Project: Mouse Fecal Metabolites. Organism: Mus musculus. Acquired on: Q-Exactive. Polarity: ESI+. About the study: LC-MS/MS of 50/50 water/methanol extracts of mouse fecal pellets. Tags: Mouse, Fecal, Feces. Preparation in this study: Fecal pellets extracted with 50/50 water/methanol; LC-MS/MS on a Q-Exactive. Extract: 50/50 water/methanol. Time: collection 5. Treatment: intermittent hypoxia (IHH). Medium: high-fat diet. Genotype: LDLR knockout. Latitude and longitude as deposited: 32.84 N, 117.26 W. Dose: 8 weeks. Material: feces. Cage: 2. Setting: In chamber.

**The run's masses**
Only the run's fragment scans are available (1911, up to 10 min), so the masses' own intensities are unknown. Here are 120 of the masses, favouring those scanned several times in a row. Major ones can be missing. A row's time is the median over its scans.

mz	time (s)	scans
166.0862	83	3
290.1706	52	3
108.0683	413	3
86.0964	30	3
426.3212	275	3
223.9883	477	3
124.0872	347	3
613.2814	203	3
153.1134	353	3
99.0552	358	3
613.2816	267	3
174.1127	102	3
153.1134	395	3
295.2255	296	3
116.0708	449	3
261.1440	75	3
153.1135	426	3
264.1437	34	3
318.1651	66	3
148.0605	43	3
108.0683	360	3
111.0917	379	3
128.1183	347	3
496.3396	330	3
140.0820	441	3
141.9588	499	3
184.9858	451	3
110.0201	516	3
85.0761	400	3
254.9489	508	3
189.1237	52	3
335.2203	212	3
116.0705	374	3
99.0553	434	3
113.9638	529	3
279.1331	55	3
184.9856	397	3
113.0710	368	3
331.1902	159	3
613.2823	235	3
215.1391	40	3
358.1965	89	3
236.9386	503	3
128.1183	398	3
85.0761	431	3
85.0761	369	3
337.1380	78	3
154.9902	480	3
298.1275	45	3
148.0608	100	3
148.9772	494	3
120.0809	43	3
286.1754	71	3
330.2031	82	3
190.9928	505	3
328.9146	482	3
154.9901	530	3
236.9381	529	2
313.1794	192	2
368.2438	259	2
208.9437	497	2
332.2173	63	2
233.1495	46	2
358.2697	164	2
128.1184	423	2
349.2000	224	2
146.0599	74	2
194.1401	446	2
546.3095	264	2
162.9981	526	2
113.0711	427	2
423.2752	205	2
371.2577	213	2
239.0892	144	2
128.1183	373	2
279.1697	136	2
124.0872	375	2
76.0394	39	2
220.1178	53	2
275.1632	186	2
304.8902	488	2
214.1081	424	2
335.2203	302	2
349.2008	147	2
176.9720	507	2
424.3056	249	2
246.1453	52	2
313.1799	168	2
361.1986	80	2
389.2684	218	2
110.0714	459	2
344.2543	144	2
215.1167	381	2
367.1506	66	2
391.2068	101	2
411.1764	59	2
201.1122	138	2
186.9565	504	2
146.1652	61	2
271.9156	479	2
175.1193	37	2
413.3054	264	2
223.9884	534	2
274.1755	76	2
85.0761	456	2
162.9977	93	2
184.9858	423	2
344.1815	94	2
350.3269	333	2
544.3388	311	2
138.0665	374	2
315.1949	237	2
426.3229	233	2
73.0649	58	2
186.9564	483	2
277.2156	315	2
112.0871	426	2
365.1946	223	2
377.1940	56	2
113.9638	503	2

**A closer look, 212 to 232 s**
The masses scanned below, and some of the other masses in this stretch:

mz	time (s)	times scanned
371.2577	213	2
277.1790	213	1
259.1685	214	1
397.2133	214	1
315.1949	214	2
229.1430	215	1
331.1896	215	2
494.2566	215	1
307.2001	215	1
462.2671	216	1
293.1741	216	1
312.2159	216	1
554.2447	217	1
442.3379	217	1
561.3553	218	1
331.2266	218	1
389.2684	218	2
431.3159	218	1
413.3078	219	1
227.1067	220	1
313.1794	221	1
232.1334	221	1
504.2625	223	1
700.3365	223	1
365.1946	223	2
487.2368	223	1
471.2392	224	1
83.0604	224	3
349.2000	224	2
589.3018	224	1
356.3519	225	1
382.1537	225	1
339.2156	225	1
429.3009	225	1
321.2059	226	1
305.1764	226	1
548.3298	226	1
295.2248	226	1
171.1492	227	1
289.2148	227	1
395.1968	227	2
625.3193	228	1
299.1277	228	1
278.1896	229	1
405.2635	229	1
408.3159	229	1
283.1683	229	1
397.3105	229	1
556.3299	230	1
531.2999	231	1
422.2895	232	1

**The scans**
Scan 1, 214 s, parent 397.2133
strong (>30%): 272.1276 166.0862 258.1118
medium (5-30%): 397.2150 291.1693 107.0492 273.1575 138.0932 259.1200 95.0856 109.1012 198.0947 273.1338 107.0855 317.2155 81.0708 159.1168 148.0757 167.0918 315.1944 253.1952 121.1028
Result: By mass alone: 159.1168 C12H15+, 109.1012 C8H13+, 107.0855 C8H11+, 95.0856 C7H11+, 81.0708 C6H9+. No confident formula. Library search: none.

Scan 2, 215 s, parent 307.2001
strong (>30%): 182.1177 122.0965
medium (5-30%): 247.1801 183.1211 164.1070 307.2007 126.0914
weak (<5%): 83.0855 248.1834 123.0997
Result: Tentative composition C17H27N2O3+.
Annotated peaks:
83.0855 C6H11+
122.0965 C8H12N+ (loss of C9H15NO3)
126.0914 C7H12NO+ (loss of C10H15NO2)
164.1070 C10H14NO+ (loss of C7H13NO2)
182.1177 C10H16NO2+ (loss of C7H11NO)
247.1801 C15H23N2O+ (loss of C2H4O2)
307.2007 C17H27N2O3+ (precursor)

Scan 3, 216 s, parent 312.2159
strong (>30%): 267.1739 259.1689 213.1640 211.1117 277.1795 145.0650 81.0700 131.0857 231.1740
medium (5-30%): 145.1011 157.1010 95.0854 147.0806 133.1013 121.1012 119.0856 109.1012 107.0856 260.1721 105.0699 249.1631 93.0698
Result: Ion C17H30NO4+, likely [M+NH4]+ of C17H26O4; structure open.
Annotated peaks:
81.0700 C6H9+
93.0698 C7H9+
95.0854 C7H11+
105.0699 C8H9+
107.0856 C8H11+
109.1012 C8H13+
119.0856 C9H11+ (loss of C8H19NO4)
121.1012 C9H13+ (loss of C8H17NO4)
131.0857 C10H11+
133.1013 C10H13+ (loss of C7H17NO4)
145.0650 C10H9O+
145.1011 C11H13+
147.0806 C10H11O+
157.1010 C12H13+
213.1640 C16H21+
231.1740 C16H23O+
259.1689 C17H23O2+ (loss of 2 H2O + NH3)
277.1795 C17H25O3+ (loss of H2O + NH3)

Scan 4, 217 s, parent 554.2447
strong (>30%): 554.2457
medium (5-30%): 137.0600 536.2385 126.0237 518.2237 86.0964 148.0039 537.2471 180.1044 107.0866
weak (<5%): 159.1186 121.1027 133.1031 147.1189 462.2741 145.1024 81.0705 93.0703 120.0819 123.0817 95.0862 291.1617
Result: Neutral losses: 2 H2O to 518.2237. By mass alone: 145.1024 C11H13+, 123.0817 C8H11O+, 120.0819 C8H10N+, 107.0866 C8H11+, 95.0862 C7H11+, 93.0703 C7H9+, 86.0964 C5H12N+, 81.0705 C6H9+. No confident formula. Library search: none.

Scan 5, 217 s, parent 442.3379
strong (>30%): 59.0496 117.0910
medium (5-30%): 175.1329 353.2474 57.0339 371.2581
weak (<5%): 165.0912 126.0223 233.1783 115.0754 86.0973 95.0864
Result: [M+NH4]+ of C21H44O8, probably PPG (7), CC(O)COC(C)COC(C)COC(C)COC(C)COC(C)COC(C)CO. Class: Organooxygen compounds. This scan alone may not settle the call.
Annotated peaks:
57.0339 C3H5O+
59.0496 C3H7O+
117.0910 C6H13O2+
165.0912 C10H13O2+
175.1329 C9H19O3+
Possible structures for C21H44O8 [M+NH4]+ (probability):
PPG (7), CC(O)COC(C)COC(C)COC(C)COC(C)COC(C)COC(C)CO 76%
CC(O)COCC(C)OCC(C)OCC(C)OCC(C)OCC(C)OCC(C)O 3%
none of these 21%

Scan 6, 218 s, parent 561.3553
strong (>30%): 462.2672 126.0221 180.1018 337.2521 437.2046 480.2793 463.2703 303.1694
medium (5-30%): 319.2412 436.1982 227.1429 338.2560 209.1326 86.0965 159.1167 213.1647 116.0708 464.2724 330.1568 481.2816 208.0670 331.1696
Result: Ion C28H53N2O7S+, likely [M+NH4]+ of C28H49NO7S; structure open. Class: Steroids and steroid derivatives.
Annotated peaks:
86.0965 C5H12N+
116.0708 C5H10NO2+
126.0221 C2H8NO3S+
159.1167 C12H15+
180.1018 C10H14NO2+
208.0670 C10H12N2OS+•
213.1647 C16H21+
227.1429 C16H19O+
303.1694 C17H23N2O3+
319.2412 C16H35N2O2S+
331.1696 C15H27N2O4S+
337.2521 C16H37N2O3S+
462.2672 C26H40NO4S+
480.2793 C26H42NO5S+

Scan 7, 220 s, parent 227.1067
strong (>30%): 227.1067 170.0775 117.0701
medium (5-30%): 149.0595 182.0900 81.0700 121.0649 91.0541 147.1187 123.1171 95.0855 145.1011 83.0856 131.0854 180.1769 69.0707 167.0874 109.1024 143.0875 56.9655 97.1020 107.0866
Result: Ion C15H15O2+, likely [M+H]+ of C15H14O2; structure open. This scan alone may not settle the call.
Annotated peaks:
69.0707 C5H9+ (loss of C10H6O2)
81.0700 C6H9+ (loss of C9H6O2)
91.0541 C7H7+ (loss of C8H8O2)
95.0855 C7H11+ (loss of C8H4O2)
107.0866 C8H11+ (loss of C7H4O2)
117.0701 C9H9+ (loss of C6H6O2)
121.0649 C8H9O+ (loss of C7H6O)
131.0854 C10H11+ (loss of C5H4O2)
145.1011 C11H13+ (loss of C4H2O2)
149.0595 C9H9O2+ (loss of C6H6)
227.1067 C15H15O2+ (precursor)
Possible structures for C15H14O2 [M+H]+ (probability):
Pinosylvin methyl ether, COc1cc(O)cc(C=Cc2ccccc2)c1 17%
5-(1-phenylprop-1-enyl)benzene-1,3-diol, CC=C(c1ccccc1)c1cc(O)cc(O)c1 4%
5-(3-phenylprop-1-enyl)benzene-1,3-diol, Oc1cc(O)cc(C=CCc2ccccc2)c1 4%
none of these 75%

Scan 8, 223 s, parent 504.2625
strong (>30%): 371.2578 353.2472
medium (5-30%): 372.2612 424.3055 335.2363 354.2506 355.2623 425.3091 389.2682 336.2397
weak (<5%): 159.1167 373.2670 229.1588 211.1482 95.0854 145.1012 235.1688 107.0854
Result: Tentative composition C24H42NO8S+.

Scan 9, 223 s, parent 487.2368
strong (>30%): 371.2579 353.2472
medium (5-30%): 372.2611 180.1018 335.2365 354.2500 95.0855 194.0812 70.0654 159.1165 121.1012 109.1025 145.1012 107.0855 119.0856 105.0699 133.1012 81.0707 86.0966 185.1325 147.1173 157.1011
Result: Tentative composition C24H39O8S+. This scan alone may not settle the call. Some main peaks are unassigned, so the spectrum may be mixed.

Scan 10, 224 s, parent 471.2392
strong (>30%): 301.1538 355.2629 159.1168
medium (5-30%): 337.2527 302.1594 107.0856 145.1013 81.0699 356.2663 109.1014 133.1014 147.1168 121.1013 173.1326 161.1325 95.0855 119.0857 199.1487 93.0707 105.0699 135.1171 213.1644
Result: By mass alone: 173.1326 C13H17+, 161.1325 C12H17+, 159.1168 C12H15+, 147.1168 C11H15+, 145.1013 C11H13+, 135.1171 C10H15+, 133.1014 C10H13+, 121.1013 C9H13+, 119.0857 C9H11+, 109.1014 C8H13+, 107.0856 C8H11+, 105.0699 C8H9+, 95.0855 C7H11+, 93.0707 C7H9+, 81.0699 C6H9+. No confident formula. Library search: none.

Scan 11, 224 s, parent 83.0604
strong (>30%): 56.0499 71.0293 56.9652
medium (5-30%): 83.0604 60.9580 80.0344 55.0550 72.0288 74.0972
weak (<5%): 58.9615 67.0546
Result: Composition C4H7N2+; not identified further. This scan alone may not settle the call. Some main peaks are unassigned, so the spectrum may be mixed.

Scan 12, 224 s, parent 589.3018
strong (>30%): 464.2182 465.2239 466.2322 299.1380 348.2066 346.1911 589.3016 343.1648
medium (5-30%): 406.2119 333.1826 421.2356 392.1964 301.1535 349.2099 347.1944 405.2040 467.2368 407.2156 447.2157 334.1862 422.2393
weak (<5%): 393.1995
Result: Ion C33H41N4O6+, likely [M+H]+ of C33H40N4O6; structure open. Class: Tetrapyrroles and derivatives.
Annotated peaks:
299.1380 C17H19N2O3+
301.1535 C17H21N2O3+
343.1648 C19H23N2O4+
346.1911 C22H24N3O+
348.2066 C22H26N3O+
392.1964 C23H26N3O3+ (loss of C10H15NO3)
406.2119 C24H28N3O3+ (loss of C9H13NO3)
447.2157 C28H31O5+ (loss of C5H10N4O)
464.2182 C26H30N3O5+ (loss of C7H11NO)
465.2239 C28H33O6+ (loss of C5H8N4)
466.2322 C26H32N3O5+ (loss of C7H9NO)
589.3016 C33H41N4O6+ (precursor)
Possible structures for C33H40N4O6 [M+H]+ (probability):
CC=C1C(=CC2=NC(=Cc3[nH]c(CC4NC(=O)C(CC)=C4C)c(C)c3CCC(=O)O)C(CCC(=O)O)=C2C)NC(=O)C1C (in silico) 13%
none of these 87%

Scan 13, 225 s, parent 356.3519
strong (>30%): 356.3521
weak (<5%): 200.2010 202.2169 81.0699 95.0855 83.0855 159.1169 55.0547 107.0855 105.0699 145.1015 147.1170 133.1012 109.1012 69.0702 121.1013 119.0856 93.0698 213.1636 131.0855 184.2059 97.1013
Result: Tentative composition C22H46NO2+.
Annotated peaks:
55.0547 C4H7+
69.0702 C5H9+
81.0699 C6H9+
83.0855 C6H11+
93.0698 C7H9+
95.0855 C7H11+
97.1013 C7H13+
105.0699 C8H9+
107.0855 C8H11+
109.1012 C8H13+
119.0856 C9H11+
121.1013 C9H13+
133.1012 C10H13+
147.1170 C11H15+
184.2059 C12H26N+ (loss of C10H20O2)
200.2010 C12H26NO+ (loss of C10H20O)
202.2169 C12H28NO+ (loss of C10H18O)
356.3521 C22H46NO2+ (precursor)

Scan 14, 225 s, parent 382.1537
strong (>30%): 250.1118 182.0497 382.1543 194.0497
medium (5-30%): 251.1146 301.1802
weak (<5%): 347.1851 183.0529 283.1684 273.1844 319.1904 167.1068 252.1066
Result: [M+H]+ of C16H23N5O4S, probably CSc1nc(NCC=C(C)C)c2ncn(C3OC(CO)C(O)C3O)c2n1. Class: Purine nucleosides.
Annotated peaks:
182.0497 C6H8N5S+
250.1118 C11H16N5S+ (piece *n1cnc2c(NCC=C(C)C)nc(SC)nc21)
382.1543 C16H24N5O4S+ (precursor)
Possible structures for C16H23N5O4S [M+H]+ (probability):
CSc1nc(NCC=C(C)C)c2ncn(C3OC(CO)C(O)C3O)c2n1 73%
none of these 27%

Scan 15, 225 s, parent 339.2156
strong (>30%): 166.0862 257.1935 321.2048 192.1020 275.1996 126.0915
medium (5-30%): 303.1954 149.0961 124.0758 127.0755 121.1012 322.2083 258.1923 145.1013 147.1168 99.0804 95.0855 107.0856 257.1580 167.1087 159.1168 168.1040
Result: Ion C19H31O5+, likely [M+H]+ of C19H30O5; structure open. This scan alone may not settle the call.
Annotated peaks:
95.0855 C7H11+
99.0804 C6H11O+
107.0856 C8H11+
121.1012 C9H13+
127.0755 C7H11O2+
145.1013 C11H13+ (loss of C8H18O5)
147.1168 C11H15+ (loss of C8H16O5)
149.0961 C10H13O+ (loss of C9H18O4)
159.1168 C12H15+ (loss of C7H16O5)
275.1996 C18H27O2+ (loss of CH2O2 + H2O)
303.1954 C19H27O3+ (loss of 2 H2O)
321.2048 C19H29O4+ (loss of H2O)

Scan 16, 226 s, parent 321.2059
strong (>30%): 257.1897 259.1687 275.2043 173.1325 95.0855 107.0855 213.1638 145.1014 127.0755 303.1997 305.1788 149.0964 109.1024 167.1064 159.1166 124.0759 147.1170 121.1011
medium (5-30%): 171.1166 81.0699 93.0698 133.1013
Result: Comes out with scan 15, and together they fit one molecule, C19H30O5, as [M+H]+ there and [M+H-H2O]+ here. That would make the ion C19H29O4+.
Annotated peaks:
81.0699 C6H9+
93.0698 C7H9+
95.0855 C7H11+
107.0855 C8H11+
109.1024 C8H13+
121.1011 C9H13+
127.0755 C7H11O2+ (loss of C12H18O2)
133.1013 C10H13+ (loss of C9H16O4)
145.1014 C11H13+ (loss of C8H16O4)
147.1170 C11H15+ (loss of C8H14O4)
149.0964 C10H13O+ (loss of C9H16O3)
159.1166 C12H15+ (loss of C7H14O4)
167.1064 C10H15O2+ (loss of C9H14O2)
171.1166 C13H15+ (loss of C6H14O4)
173.1325 C13H17+ (loss of C6H12O4)
213.1638 C16H21+ (loss of C3H8O4)
257.1897 C18H25O+ (loss of CH2O2 + H2O)
259.1687 C17H23O2+ (loss of C2H6O2)

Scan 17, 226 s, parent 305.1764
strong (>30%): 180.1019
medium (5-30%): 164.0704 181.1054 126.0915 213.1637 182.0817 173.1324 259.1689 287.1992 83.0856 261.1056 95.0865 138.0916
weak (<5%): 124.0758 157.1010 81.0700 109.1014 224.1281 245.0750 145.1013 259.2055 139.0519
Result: Tentative composition C18H25O4+. Possibly formed in the source. Some main peaks are unassigned, so the spectrum may be mixed.

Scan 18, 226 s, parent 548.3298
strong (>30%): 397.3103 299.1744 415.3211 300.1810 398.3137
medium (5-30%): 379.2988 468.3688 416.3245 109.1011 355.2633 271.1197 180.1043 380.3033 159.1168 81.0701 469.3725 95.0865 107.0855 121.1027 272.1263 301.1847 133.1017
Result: By mass alone: 159.1168 C12H15+, 133.1017 C10H13+, 109.1011 C8H13+, 107.0855 C8H11+, 95.0865 C7H11+, 81.0701 C6H9+. No confident formula. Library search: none.

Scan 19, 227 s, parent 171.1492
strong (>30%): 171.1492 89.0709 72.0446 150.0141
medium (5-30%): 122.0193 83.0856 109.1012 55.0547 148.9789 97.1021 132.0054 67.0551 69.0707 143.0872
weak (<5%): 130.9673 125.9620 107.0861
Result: [M+H]+ of C9H18N2O; best candidate, uncertain: 3-Cyclohexyl-1,1-dimethylurea, CN(C)C(=O)NC1CCCCC1.
Annotated peaks:
55.0547 C4H7+ (loss of C5H12N2O)
67.0551 C5H7+ (loss of C4H12N2O)
69.0707 C5H9+ (loss of C4H10N2O)
72.0446 C3H6NO+ (loss of C6H13N)
83.0856 C6H11+ (loss of C3H8N2O)
89.0709 C3H9N2O+ (loss of C6H10)
97.1021 C7H13+ (loss of C2H6N2O)
109.1012 C8H13+ (loss of CH6N2O)
171.1492 C9H19N2O+ (precursor)
Possible structures for C9H18N2O [M+H]+ (probability):
3-Cyclohexyl-1,1-dimethylurea, CN(C)C(=O)NC1CCCCC1 62%
none of these 38%

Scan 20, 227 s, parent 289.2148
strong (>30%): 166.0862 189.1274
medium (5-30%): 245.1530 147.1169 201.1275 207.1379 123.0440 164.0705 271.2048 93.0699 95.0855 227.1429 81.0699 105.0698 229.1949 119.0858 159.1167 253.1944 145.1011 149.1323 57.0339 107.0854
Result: Composition C19H29O2+; not identified further. This scan alone may not settle the call.
Annotated peaks:
57.0339 C3H5O+
81.0699 C6H9+
93.0699 C7H9+ (loss of C12H20O2)
95.0855 C7H11+ (loss of C12H18O2)
105.0698 C8H9+ (loss of C11H20O2)
107.0854 C8H11+ (loss of C11H18O2)
119.0858 C9H11+ (loss of C10H18O2)
123.0440 C7H7O2+ (loss of C12H22)
145.1011 C11H13+ (loss of C8H16O2)
147.1169 C11H15+ (loss of C8H14O2)
149.1323 C11H17+ (loss of C8H12O2)
159.1167 C12H15+ (loss of C7H14O2)
189.1274 C13H17O+ (loss of C6H12O)
201.1275 C14H17O+ (loss of C5H12O)
207.1379 C13H19O2+ (loss of C6H10)
227.1429 C16H19O+
229.1949 C17H25+ (loss of C2H4O2)
245.1530 C16H21O2+ (loss of C3H8)
253.1944 C19H25+ (loss of 2 H2O)
271.2048 C19H27O+ (loss of H2O)

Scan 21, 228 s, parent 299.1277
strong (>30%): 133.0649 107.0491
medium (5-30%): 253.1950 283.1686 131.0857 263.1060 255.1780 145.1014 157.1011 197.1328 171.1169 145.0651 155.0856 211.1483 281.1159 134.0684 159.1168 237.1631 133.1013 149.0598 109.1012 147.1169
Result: [M+H]+ of C18H18O4, probably Enterolactone, O=C1OCC(Cc2cccc(O)c2)C1Cc1cccc(O)c1. Class: Furanoid lignans.
Annotated peaks:
107.0491 C7H7O+ (piece *Cc1cccc(O)c1)
109.1012 C8H13+ (loss of C10H6O4)
131.0857 C10H11+ (loss of C8H8O4)
133.0649 C9H9O+ (loss of C9H10O3)
133.1013 C10H13+ (loss of C8H6O4)
145.0651 C10H9O+ (loss of C8H10O3)
145.1014 C11H13+ (loss of C7H6O4)
147.1169 C11H15+ (loss of C7H4O4)
149.0598 C9H9O2+ (loss of C9H10O2)
155.0856 C12H11+ (loss of C6H8O4)
157.1011 C12H13+ (loss of C6H6O4)
159.1168 C12H15+ (loss of C6H4O4)
171.1169 C13H15+ (loss of C5H4O4)
197.1328 C15H17+ (loss of C3H2O4)
211.1483 C16H19+ (loss of C2O4)
263.1060 C18H15O2+ (loss of 2 H2O)
281.1159 C18H17O3+ (loss of H2O)
Possible structures for C18H18O4 [M+H]+ (probability):
Enterolactone, O=C1OCC(Cc2cccc(O)c2)C1Cc1cccc(O)c1 75%
4,5-bis[(3-hydroxyphenyl)methyl]oxolan-3-one, O=C1COC(Cc2cccc(O)c2)C1Cc1cccc(O)c1 4%
none of these 21%

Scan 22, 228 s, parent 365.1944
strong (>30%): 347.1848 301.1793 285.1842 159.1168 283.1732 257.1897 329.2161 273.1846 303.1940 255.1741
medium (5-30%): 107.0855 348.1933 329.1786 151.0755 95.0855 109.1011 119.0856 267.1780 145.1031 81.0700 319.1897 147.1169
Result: Ion C20H29O6+, likely [M+H]+ of C20H28O6; structure open.
Annotated peaks:
81.0700 C6H9+
95.0855 C7H11+
107.0855 C8H11+
109.1011 C8H13+
119.0856 C9H11+
147.1169 C11H15+
151.0755 C9H11O2+
159.1168 C12H15+
255.1741 C18H23O+ (loss of C2H6O5)
257.1897 C18H25O+ (loss of C2H4O5)
273.1846 C18H25O2+ (loss of C2H4O4)
285.1842 C19H25O2+ (loss of CH4O4)
301.1793 C19H25O3+ (loss of CH2O2 + H2O)
303.1940 C19H27O3+ (loss of CH2O3)
319.1897 C19H27O4+ (loss of CH2O2)
347.1848 C20H27O5+ (loss of H2O)
348.1933 C20H28O5+•

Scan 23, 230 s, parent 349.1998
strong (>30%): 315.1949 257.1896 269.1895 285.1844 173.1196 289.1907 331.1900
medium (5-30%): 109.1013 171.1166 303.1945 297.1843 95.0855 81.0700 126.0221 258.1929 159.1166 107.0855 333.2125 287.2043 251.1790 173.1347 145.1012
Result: Neutral losses: H2O to 331.1900, CH2O2 to 303.1945, CH2O2 + H2O to 285.1844. Formula candidates: C20H29O5+ 0.83. Top candidate: [M+H]+ of C20H28O5. Under C20H29O5+: assigned product ions: 331.1900 C20H27O4+, 303.1945 C19H27O3+, 285.1844 C19H25O2+, 269.1895 C19H25O+, 257.1896 C18H25O+, 251.1790 C19H23+, 171.1166 C13H15+, 159.1166 C12H15+, 145.1012 C11H13+, 109.1013 C8H13+, 107.0855 C8H11+, 95.0855 C7H11+, 81.0700 C6H9+. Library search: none.

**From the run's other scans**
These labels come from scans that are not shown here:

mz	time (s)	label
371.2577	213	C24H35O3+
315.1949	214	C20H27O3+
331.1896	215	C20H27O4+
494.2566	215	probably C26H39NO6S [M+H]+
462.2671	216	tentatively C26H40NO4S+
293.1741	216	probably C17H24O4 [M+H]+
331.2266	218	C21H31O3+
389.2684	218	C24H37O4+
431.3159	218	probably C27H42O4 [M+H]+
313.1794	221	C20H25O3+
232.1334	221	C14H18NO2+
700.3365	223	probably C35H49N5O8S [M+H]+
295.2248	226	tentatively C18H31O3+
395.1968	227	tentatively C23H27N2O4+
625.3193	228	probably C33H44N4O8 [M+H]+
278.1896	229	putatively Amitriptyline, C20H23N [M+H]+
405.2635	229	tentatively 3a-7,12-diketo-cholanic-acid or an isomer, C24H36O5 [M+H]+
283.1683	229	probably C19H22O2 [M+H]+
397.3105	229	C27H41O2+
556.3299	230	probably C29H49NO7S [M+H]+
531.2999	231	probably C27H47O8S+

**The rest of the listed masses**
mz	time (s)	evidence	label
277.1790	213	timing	probably [M+H-H2O]+ of the molecule that gives 312.2159 (C17H26O4)
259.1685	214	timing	probably [M+H-2H2O]+ of the molecule that gives 312.2159 (C17H26O4)
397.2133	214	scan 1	unknown
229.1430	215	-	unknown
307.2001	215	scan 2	tentatively C17H27N2O3+
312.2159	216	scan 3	probably C17H26O4 [M+NH4]+
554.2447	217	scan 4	unknown
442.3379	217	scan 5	likely PPG (7), C21H44O8 [M+NH4]+, usually a lab contaminant
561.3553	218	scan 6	probably C28H49NO7S [M+NH4]+
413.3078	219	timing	probably [M+H-H2O]+ of the molecule that gives 431.3159 (C27H42O4)
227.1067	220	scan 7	probably C15H14O2 [M+H]+
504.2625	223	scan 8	tentatively C24H42NO8S+
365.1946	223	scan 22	probably C20H28O6 [M+H]+
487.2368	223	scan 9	tentatively C24H39O8S+ (the spectrum may be mixed)
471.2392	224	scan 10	unknown
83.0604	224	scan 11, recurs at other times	probably C4H7N2+ (the spectrum may be mixed) (perhaps background, or a peak's tail)
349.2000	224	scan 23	unknown
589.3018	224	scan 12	probably C33H40N4O6 [M+H]+
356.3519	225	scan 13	tentatively C22H46NO2+
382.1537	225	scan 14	likely CSc1nc(NCC=C(C)C)c2ncn(C3OC(CO)C(O)C3O)c2n1, C16H23N5O4S [M+H]+
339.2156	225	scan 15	probably C19H30O5 [M+H]+
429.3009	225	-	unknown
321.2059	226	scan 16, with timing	probably [M+H-H2O]+ of the molecule that gives 339.2156 (C19H30O5)
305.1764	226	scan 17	tentatively C18H25O4+ (the spectrum may be mixed)
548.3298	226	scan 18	unknown
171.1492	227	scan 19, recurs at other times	tentatively 3-Cyclohexyl-1,1-dimethylurea, C9H18N2O [M+H]+ (perhaps background, or a peak's tail)
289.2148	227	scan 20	probably C19H29O2+
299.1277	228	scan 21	likely Enterolactone, C18H18O4 [M+H]+
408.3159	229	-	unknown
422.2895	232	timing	probably [M+NH4]+ of the molecule that gives 405.2635 (tentatively 3a-7,12-diketo-cholanic-acid or an isomer)

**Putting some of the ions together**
- At 216 s, 3 masses probably come from one molecule, C17H26O4: 312.2159 [M+NH4]+, 277.1790 [M+H-H2O]+ and 259.1685 [M+H-2H2O]+.
- At 218 s, 2 masses probably come from one molecule, C27H42O4: 431.3159 [M+H]+ and 413.3078 [M+H-H2O]+.
- At 225 s, 2 masses probably come from one molecule, C19H30O5: 339.2156 [M+H]+ and 321.2059 [M+H-H2O]+.
- At 229 s, 2 masses probably come from one molecule, tentatively 3a-7,12-diketo-cholanic-acid or an isomer (C24H36O5): 405.2635 [M+H]+ and 422.2895 [M+NH4]+.